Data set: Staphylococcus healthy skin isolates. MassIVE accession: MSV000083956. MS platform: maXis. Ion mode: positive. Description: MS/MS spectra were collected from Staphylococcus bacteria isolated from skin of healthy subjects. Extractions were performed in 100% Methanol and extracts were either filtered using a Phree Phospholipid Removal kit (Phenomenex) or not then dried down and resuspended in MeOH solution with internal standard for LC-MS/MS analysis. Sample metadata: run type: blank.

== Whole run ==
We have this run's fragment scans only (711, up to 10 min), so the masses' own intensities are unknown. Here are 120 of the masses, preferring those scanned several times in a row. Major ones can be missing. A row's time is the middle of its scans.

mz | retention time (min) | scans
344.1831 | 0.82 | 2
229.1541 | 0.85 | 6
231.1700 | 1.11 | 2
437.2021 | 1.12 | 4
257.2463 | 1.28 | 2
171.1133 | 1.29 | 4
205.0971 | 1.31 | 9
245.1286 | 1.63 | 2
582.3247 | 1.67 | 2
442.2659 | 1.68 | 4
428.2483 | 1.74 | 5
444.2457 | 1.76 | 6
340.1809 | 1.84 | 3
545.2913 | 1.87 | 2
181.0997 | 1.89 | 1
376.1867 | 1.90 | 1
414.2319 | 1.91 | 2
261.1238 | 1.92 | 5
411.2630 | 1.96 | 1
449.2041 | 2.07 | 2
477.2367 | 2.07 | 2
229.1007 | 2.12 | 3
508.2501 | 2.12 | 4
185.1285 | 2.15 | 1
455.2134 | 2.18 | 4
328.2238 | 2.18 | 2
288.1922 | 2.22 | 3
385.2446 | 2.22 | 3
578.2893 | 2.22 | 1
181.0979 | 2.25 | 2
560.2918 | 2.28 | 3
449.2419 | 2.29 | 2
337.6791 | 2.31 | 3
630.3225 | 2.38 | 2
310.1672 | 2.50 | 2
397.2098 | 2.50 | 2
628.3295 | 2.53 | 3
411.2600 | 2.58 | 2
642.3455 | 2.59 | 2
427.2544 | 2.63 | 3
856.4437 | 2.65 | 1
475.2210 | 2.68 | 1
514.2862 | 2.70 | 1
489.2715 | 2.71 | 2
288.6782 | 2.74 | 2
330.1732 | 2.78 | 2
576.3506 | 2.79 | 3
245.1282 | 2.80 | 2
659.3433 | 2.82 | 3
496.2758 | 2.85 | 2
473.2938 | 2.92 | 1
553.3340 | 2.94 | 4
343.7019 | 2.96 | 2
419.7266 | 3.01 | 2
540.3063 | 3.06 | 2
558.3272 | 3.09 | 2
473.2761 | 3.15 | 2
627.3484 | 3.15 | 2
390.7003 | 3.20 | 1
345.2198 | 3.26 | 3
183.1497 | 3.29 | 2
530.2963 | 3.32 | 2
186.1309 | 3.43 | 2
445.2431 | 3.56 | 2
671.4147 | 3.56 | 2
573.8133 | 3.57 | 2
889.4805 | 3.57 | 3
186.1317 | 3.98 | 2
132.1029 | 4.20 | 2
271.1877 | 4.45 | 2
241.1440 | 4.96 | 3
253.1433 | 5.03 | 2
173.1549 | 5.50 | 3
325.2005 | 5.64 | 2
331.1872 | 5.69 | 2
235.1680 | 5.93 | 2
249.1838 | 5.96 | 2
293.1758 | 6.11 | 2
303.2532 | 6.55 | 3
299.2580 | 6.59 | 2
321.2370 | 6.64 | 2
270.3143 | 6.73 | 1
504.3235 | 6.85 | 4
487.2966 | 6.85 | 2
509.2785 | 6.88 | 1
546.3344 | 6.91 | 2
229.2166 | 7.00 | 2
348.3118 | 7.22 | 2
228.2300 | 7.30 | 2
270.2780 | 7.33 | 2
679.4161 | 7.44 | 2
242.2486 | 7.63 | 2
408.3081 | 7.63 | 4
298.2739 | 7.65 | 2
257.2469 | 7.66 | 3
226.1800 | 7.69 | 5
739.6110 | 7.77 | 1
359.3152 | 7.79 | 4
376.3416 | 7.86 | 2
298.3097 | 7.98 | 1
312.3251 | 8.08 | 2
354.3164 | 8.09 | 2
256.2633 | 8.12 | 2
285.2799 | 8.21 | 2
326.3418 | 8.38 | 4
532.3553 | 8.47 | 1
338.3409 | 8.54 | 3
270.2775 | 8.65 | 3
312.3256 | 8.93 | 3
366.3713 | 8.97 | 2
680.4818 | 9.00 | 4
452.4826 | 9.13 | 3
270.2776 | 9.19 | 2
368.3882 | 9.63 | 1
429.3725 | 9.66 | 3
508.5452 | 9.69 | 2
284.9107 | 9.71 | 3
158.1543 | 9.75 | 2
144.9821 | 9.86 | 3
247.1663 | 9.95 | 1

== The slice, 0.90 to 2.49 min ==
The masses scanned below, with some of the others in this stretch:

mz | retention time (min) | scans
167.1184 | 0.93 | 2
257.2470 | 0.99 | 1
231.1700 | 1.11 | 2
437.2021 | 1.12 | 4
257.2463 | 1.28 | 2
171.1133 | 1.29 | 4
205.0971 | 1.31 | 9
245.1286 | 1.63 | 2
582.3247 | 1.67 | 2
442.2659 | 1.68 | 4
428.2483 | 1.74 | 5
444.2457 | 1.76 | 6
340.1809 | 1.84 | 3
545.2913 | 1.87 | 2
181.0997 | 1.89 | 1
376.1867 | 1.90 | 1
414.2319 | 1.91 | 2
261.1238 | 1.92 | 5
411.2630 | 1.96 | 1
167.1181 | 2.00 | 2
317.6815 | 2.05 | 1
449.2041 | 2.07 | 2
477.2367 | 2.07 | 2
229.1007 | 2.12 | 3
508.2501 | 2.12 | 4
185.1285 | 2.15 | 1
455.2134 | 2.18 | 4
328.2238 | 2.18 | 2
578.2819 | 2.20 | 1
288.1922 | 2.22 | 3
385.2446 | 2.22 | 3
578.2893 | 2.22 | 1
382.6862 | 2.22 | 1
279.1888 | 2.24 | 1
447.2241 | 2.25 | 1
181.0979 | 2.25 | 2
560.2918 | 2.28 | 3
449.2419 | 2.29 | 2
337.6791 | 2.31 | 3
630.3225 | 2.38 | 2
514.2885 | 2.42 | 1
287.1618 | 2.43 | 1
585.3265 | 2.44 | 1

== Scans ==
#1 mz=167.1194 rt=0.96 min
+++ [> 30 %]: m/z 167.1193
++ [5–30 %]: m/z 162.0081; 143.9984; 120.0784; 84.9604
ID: Ion formula probably C9H15N2O+. A better scan would help confirm this.

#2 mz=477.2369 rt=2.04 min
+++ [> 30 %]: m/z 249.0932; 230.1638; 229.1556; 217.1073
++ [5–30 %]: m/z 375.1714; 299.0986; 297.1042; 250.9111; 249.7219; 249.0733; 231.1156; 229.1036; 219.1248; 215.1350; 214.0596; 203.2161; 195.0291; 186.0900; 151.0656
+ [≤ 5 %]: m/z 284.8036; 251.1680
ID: C20H37N4O7S+; most likely C20H36N4O7S as [M+H]+. No structure assigned. Class: Polypeptides. A better scan would help confirm this.
Chance of each structure for C20H36N4O7S [M+H]+:
- CCC(C)C(NC(=O)C1CCCN1C(=O)C(CCS(C)=O)NC(=O)C(N)C(C)O)C(=O)O (in silico) (7%)
- CC(C)CC(NC(=O)C1CCCN1C(=O)C(CCS(C)=O)NC(=O)C(N)C(C)O)C(=O)O (in silico) (3%)
- none of these (90%)
Peak assignments:
- 186.0900 = C12H12NO+
- 214.0596 = C11H8N3O2+
- 230.1638 = C14H20N3+
- 297.1042 = C13H17N2O6+
- 375.1714 = C15H27N4O5S+

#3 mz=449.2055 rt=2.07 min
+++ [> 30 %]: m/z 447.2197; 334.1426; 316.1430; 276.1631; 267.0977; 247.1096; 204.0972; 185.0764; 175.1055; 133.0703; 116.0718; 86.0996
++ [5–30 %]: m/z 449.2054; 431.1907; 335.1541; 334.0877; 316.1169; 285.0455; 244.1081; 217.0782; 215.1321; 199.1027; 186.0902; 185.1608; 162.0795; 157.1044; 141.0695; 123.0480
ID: Tentatively CSCCC(NC(=O)C(NC(=O)C(N)C(C)O)C(C)O)C(=O)N1CCCC1C(=O)O or a related isomer (C18H32N4O7S, [M+H]+). Class: Carboxylic acids and derivatives. A better scan would help confirm this.
Chance of each structure for C18H32N4O7S [M+H]+:
- CSCCC(NC(=O)C(NC(=O)C(N)C(C)O)C(C)O)C(=O)N1CCCC1C(=O)O (39%)
- none of these (61%)
Peak assignments:
- 116.0718 = C5H10NO2+
- 123.0480 = C4H11O2S+
- 141.0695 = C11H9+
- 157.1044 = C9H17S+
- 175.1055 = C7H15N2O3+
- 185.0764 = C4H13N2O6+
- 186.0902 = C12H12NO+
- 204.0972 = C7H14N3O4+
- 215.1321 = C9H19N4S+
- 244.1081 = C13H14N3O2+
- 247.1096 = C10H19N2O3S+
- 276.1631 = C13H26NO3S+
- 316.1430 = C11H26NO7S+
- 431.1907 = C18H31N4O6S+
- 449.2054 = precursor

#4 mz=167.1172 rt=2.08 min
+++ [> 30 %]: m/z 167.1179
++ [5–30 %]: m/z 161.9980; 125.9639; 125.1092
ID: Ion formula probably C9H15N2O+. A better scan would help confirm this.

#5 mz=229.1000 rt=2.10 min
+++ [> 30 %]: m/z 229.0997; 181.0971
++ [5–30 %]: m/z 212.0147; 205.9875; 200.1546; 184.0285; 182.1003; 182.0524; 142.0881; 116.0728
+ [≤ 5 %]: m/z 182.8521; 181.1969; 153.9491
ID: C10H17N2O2S+; most likely C10H16N2O2S as [M+H]+. No structure assigned. A better scan would help confirm this.
Chance of each structure for C10H16N2O2S [M+H]+:
- cyclo(methionylpropyl), CSCCC1NC(=O)C2CCCN2C1=O (21%)
- CSCCc1ncc(C(C)C)n(O)c1=O (4%)
- none of these (75%)
Peak assignments:
- 181.0971 = C9H13N2O2+
- 229.0997 = precursor

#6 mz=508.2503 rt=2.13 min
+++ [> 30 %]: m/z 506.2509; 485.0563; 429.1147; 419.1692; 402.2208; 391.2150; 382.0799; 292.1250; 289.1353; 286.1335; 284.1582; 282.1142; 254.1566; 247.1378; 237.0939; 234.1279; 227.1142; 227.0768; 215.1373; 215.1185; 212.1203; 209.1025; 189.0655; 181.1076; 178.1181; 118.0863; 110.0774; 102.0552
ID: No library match. No confident formula. Small ions: 118.0863 C5H12NO2+, 102.0552 C4H8NO2+.

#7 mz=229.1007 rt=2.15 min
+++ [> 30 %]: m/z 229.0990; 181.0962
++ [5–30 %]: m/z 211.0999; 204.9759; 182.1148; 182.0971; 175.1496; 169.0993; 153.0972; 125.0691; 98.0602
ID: C10H17N2O2S+; most likely C10H16N2O2S as [M+H]+. No structure assigned. A better scan would help confirm this.
Chance of each structure for C10H16N2O2S [M+H]+:
- cyclo(methionylpropyl), CSCCC1NC(=O)C2CCCN2C1=O (31%)
- none of these (69%)
Peak assignments:
- 98.0602 = C5H8NO+
- 125.0691 = C6H9N2O+
- 181.0962 = C9H13N2O2+
- 229.0990 = precursor

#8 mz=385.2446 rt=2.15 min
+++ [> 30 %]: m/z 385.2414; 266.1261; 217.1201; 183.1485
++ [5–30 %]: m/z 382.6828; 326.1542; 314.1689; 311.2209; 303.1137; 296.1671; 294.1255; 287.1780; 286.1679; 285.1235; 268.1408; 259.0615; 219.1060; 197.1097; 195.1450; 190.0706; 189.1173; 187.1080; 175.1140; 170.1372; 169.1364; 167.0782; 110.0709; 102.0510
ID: C18H33N4O5+; most likely C18H32N4O5 as [M+H]+. No structure assigned. Class: Polypeptides. A better scan would help confirm this.
Peak assignments:
- 110.0709 = C5H8N3+
- 183.1485 = C10H19N2O+
- 187.1080 = C8H15N2O3+
- 190.0706 = C7H12NO5+
- 195.1450 = C6H19N4O3+
- 217.1201 = C9H17N2O4+
- 219.1060 = C7H15N4O4+
- 287.1780 = C17H23N2O2+
- 314.1689 = C14H24N3O5+
- 385.2414 = precursor

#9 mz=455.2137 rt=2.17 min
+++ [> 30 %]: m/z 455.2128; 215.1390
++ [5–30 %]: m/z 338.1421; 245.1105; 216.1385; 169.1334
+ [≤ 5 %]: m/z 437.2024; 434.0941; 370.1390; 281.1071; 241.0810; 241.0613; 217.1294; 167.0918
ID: C20H31N4O8+; most likely C20H30N4O8 as [M+H]+. No structure assigned. A better scan would help confirm this.
Chance of each structure for C20H30N4O8 [M+H]+:
- CC(C)C(NC(=O)C1CCCN1C(=O)C(CCC(=O)O)NC(=O)C1CCC(=O)N1)C(=O)O (in silico) (13%)
- none of these (87%)
Peak assignments:
- 169.1334 = C9H17N2O+
- 215.1390 = C10H19N2O3+
- 216.1385 = C14H18NO+
- 455.2128 = precursor

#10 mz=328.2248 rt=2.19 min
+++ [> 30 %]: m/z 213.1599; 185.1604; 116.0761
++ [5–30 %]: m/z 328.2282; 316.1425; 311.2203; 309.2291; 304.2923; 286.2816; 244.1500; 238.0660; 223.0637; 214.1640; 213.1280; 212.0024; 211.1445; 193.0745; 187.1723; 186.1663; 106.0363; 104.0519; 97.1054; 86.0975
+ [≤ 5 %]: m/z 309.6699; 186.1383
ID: Ion formula probably C16H30N3O4+. A better scan would help confirm this.

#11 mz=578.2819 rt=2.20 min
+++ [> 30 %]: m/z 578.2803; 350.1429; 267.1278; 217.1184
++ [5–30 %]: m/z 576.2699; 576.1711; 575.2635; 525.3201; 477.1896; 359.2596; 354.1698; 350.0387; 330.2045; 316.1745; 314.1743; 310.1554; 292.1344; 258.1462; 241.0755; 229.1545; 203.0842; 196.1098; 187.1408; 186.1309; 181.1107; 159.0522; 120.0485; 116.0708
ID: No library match. No confident formula. Small ions: 116.0708 C5H10NO2+.

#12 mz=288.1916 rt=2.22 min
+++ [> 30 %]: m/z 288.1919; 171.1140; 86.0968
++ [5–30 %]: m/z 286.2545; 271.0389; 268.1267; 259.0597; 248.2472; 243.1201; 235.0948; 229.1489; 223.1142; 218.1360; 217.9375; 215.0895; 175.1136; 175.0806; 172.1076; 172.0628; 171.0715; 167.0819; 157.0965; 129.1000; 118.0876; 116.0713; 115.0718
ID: Composition C13H26N3O4+; not identified further. A better scan would help confirm this.

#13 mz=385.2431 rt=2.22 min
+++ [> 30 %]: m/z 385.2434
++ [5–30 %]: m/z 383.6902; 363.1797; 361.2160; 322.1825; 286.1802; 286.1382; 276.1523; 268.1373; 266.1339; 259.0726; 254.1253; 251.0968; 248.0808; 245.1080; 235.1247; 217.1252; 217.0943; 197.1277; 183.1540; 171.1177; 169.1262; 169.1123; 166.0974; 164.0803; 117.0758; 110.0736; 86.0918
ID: Composition C18H33N4O5+; not identified further. A better scan would help confirm this.

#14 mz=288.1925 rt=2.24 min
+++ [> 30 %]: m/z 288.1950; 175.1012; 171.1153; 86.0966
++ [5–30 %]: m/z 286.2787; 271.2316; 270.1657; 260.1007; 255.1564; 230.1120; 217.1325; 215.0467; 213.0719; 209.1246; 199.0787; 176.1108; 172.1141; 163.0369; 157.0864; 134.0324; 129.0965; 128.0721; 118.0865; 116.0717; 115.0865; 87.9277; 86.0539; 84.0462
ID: Composition C13H26N3O4+; not identified further. A better scan would help confirm this. Some main peaks are unassigned, so the spectrum may be mixed.

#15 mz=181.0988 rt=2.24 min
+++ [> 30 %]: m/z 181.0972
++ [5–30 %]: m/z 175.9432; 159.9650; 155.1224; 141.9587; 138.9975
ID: Ion formula probably C9H13N2O2+. A better scan would help confirm this.

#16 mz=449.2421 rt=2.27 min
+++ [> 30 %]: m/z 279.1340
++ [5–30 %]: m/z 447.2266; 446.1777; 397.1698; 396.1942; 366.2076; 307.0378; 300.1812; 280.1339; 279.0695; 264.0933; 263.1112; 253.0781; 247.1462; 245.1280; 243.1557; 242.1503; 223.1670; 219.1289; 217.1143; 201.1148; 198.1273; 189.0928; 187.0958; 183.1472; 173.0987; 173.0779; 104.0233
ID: C22H33N4O6+; most likely C22H32N4O6 as [M+H]+. No structure assigned. A better scan would help confirm this.
Peak assignments:
- 183.1472 = C10H19N2O+
- 189.0928 = C12H13O2+
- 198.1273 = C14H16N+
- 242.1503 = C11H20N3O3+
- 245.1280 = C14H17N2O2+
- 279.0695 = C11H11N4O5+
- 279.1340 = C14H19N2O4+
- 300.1812 = C15H26NO5+
- 396.1942 = C22H26N3O4+

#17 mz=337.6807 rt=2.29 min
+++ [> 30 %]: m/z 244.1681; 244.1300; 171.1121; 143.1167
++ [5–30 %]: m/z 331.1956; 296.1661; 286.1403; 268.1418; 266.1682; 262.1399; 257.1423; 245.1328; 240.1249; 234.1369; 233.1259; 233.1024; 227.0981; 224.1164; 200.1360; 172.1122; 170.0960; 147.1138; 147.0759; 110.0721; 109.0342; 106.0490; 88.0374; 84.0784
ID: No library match. No confident formula. Small ions: 106.0490 C3H8NO3+, 88.0374 C3H6NO2+.

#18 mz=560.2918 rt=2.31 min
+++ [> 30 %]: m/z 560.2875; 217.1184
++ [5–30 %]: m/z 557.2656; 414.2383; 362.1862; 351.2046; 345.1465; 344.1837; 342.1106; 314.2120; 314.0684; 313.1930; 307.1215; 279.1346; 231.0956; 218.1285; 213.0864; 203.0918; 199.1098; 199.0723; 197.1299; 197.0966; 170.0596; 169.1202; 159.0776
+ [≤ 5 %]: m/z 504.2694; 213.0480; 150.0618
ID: C24H42N5O10+; most likely C24H41N5O10 as [M+H]+. No structure assigned. Class: Polypeptides. A better scan would help confirm this.
Chance of each structure for C24H41N5O10 [M+H]+:
- CCC(C)C(NC(=O)C(CCC(=O)O)NC(=O)C(N)C(C)O)C(=O)N1CCCC1C(=O)NC(C(=O)O)C(C)O (in silico) (11%)
- CC(C)CC(NC(=O)C(CCC(=O)O)NC(=O)C(N)C(C)O)C(=O)N1CCCC1C(=O)NC(C(=O)O)C(C)O (in silico) (7%)
- none of these (82%)
Peak assignments:
- 159.0776 = C6H11N2O3+
- 170.0596 = C11H8NO+
- 197.0966 = C14H13O+
- 199.0723 = C8H11N2O4+
- 213.0864 = C9H13N2O4+
- 217.1184 = C9H17N2O4+
- 218.1285 = C12H16N3O+
- 313.1930 = C12H29N2O7+
- 314.2120 = C20H28NO2+
- 342.1106 = C10H20N3O10+
- 344.1837 = C15H26N3O6+
- 345.1465 = C11H25N2O10+
- 362.1862 = C10H28N5O9+
- 504.2694 = C21H38N5O9+
- 560.2875 = precursor

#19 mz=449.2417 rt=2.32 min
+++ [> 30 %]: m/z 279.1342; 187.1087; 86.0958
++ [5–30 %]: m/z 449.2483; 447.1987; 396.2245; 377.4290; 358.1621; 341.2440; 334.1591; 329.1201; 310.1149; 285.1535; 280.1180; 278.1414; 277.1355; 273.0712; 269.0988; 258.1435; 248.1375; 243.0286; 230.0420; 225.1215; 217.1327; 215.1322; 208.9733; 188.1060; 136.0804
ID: C22H33N4O6+; most likely C22H32N4O6 as [M+H]+. No structure assigned. A better scan would help confirm this.
Peak assignments:
- 86.0958 = C5H12N+
- 187.1087 = C8H15N2O3+
- 188.1060 = C12H14NO+
- 217.1327 = C13H17N2O+
- 248.1375 = C13H18N3O2+
- 258.1435 = C11H20N3O4+
- 269.0988 = C13H17O6+
- 278.1414 = C15H20NO4+
- 279.1342 = C14H19N2O4+
- 280.1180 = C14H18NO5+
- 285.1535 = C12H21N4O4+
- 358.1621 = C20H24NO5+

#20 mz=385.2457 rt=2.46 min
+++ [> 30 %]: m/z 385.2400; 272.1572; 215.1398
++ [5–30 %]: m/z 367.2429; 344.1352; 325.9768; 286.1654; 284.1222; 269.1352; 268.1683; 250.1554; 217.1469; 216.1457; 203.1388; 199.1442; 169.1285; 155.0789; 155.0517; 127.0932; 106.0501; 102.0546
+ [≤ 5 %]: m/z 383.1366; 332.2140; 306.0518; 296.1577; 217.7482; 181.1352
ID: C18H33N4O5+; most likely C18H32N4O5 as [M+H]+. No structure assigned. Class: Polypeptides. A better scan would help confirm this.
Peak assignments:
- 102.0546 = C4H8NO2+
- 106.0501 = C3H8NO3+
- 199.1442 = C10H19N2O2+
- 203.1388 = C9H19N2O3+
- 215.1398 = C10H19N2O3+
- 250.1554 = C13H20N3O2+
- 269.1352 = C14H21O5+
- 272.1572 = C12H22N3O4+
- 284.1222 = C12H18N3O5+
- 286.1654 = C14H24NO5+
- 385.2400 = precursor

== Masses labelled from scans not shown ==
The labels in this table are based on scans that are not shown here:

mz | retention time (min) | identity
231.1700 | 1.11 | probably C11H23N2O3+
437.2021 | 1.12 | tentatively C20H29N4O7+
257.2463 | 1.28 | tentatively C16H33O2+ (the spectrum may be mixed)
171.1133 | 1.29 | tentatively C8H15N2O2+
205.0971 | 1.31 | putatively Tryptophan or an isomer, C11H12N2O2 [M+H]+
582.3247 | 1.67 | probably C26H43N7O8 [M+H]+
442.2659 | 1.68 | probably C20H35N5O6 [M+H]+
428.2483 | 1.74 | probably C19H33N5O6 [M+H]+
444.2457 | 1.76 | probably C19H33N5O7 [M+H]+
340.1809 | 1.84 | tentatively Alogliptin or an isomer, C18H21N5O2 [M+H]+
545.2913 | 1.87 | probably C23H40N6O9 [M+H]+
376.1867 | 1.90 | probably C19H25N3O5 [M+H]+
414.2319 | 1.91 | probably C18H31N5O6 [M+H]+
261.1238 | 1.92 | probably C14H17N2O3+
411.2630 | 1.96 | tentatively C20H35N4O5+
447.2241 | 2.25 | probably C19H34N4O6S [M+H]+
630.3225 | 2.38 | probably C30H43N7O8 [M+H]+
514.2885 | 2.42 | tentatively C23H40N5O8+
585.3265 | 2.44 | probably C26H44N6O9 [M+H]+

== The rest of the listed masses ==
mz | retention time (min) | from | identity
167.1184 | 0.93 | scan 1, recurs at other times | tentatively C9H15N2O+ (perhaps background, or a peak's tail)
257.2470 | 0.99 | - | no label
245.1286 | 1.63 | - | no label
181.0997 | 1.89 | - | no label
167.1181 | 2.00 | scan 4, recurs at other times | tentatively C9H15N2O+ (perhaps background, or a peak's tail)
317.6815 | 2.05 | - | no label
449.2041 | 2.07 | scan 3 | tentatively CSCCC(NC(=O)C(NC(=O)C(N)C(C)O)C(C)O)C(=O)N1CCCC1C(=O)O or an isomer, C18H32N4O7S [M+H]+
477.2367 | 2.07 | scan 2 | probably C20H36N4O7S [M+H]+
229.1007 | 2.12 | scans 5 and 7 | probably C10H16N2O2S [M+H]+
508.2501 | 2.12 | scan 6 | no label
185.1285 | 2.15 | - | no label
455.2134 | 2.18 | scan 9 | probably C20H30N4O8 [M+H]+
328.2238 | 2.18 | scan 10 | tentatively C16H30N3O4+
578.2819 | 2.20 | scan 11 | no label
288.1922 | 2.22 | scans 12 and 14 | probably C13H26N3O4+
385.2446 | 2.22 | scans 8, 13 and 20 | probably C18H32N4O5 [M+H]+
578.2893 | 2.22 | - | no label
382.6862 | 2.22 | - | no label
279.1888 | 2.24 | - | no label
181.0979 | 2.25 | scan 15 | tentatively C9H13N2O2+
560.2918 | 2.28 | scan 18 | probably C24H41N5O10 [M+H]+
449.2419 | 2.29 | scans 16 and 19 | probably C22H32N4O6 [M+H]+
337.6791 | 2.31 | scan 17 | no label
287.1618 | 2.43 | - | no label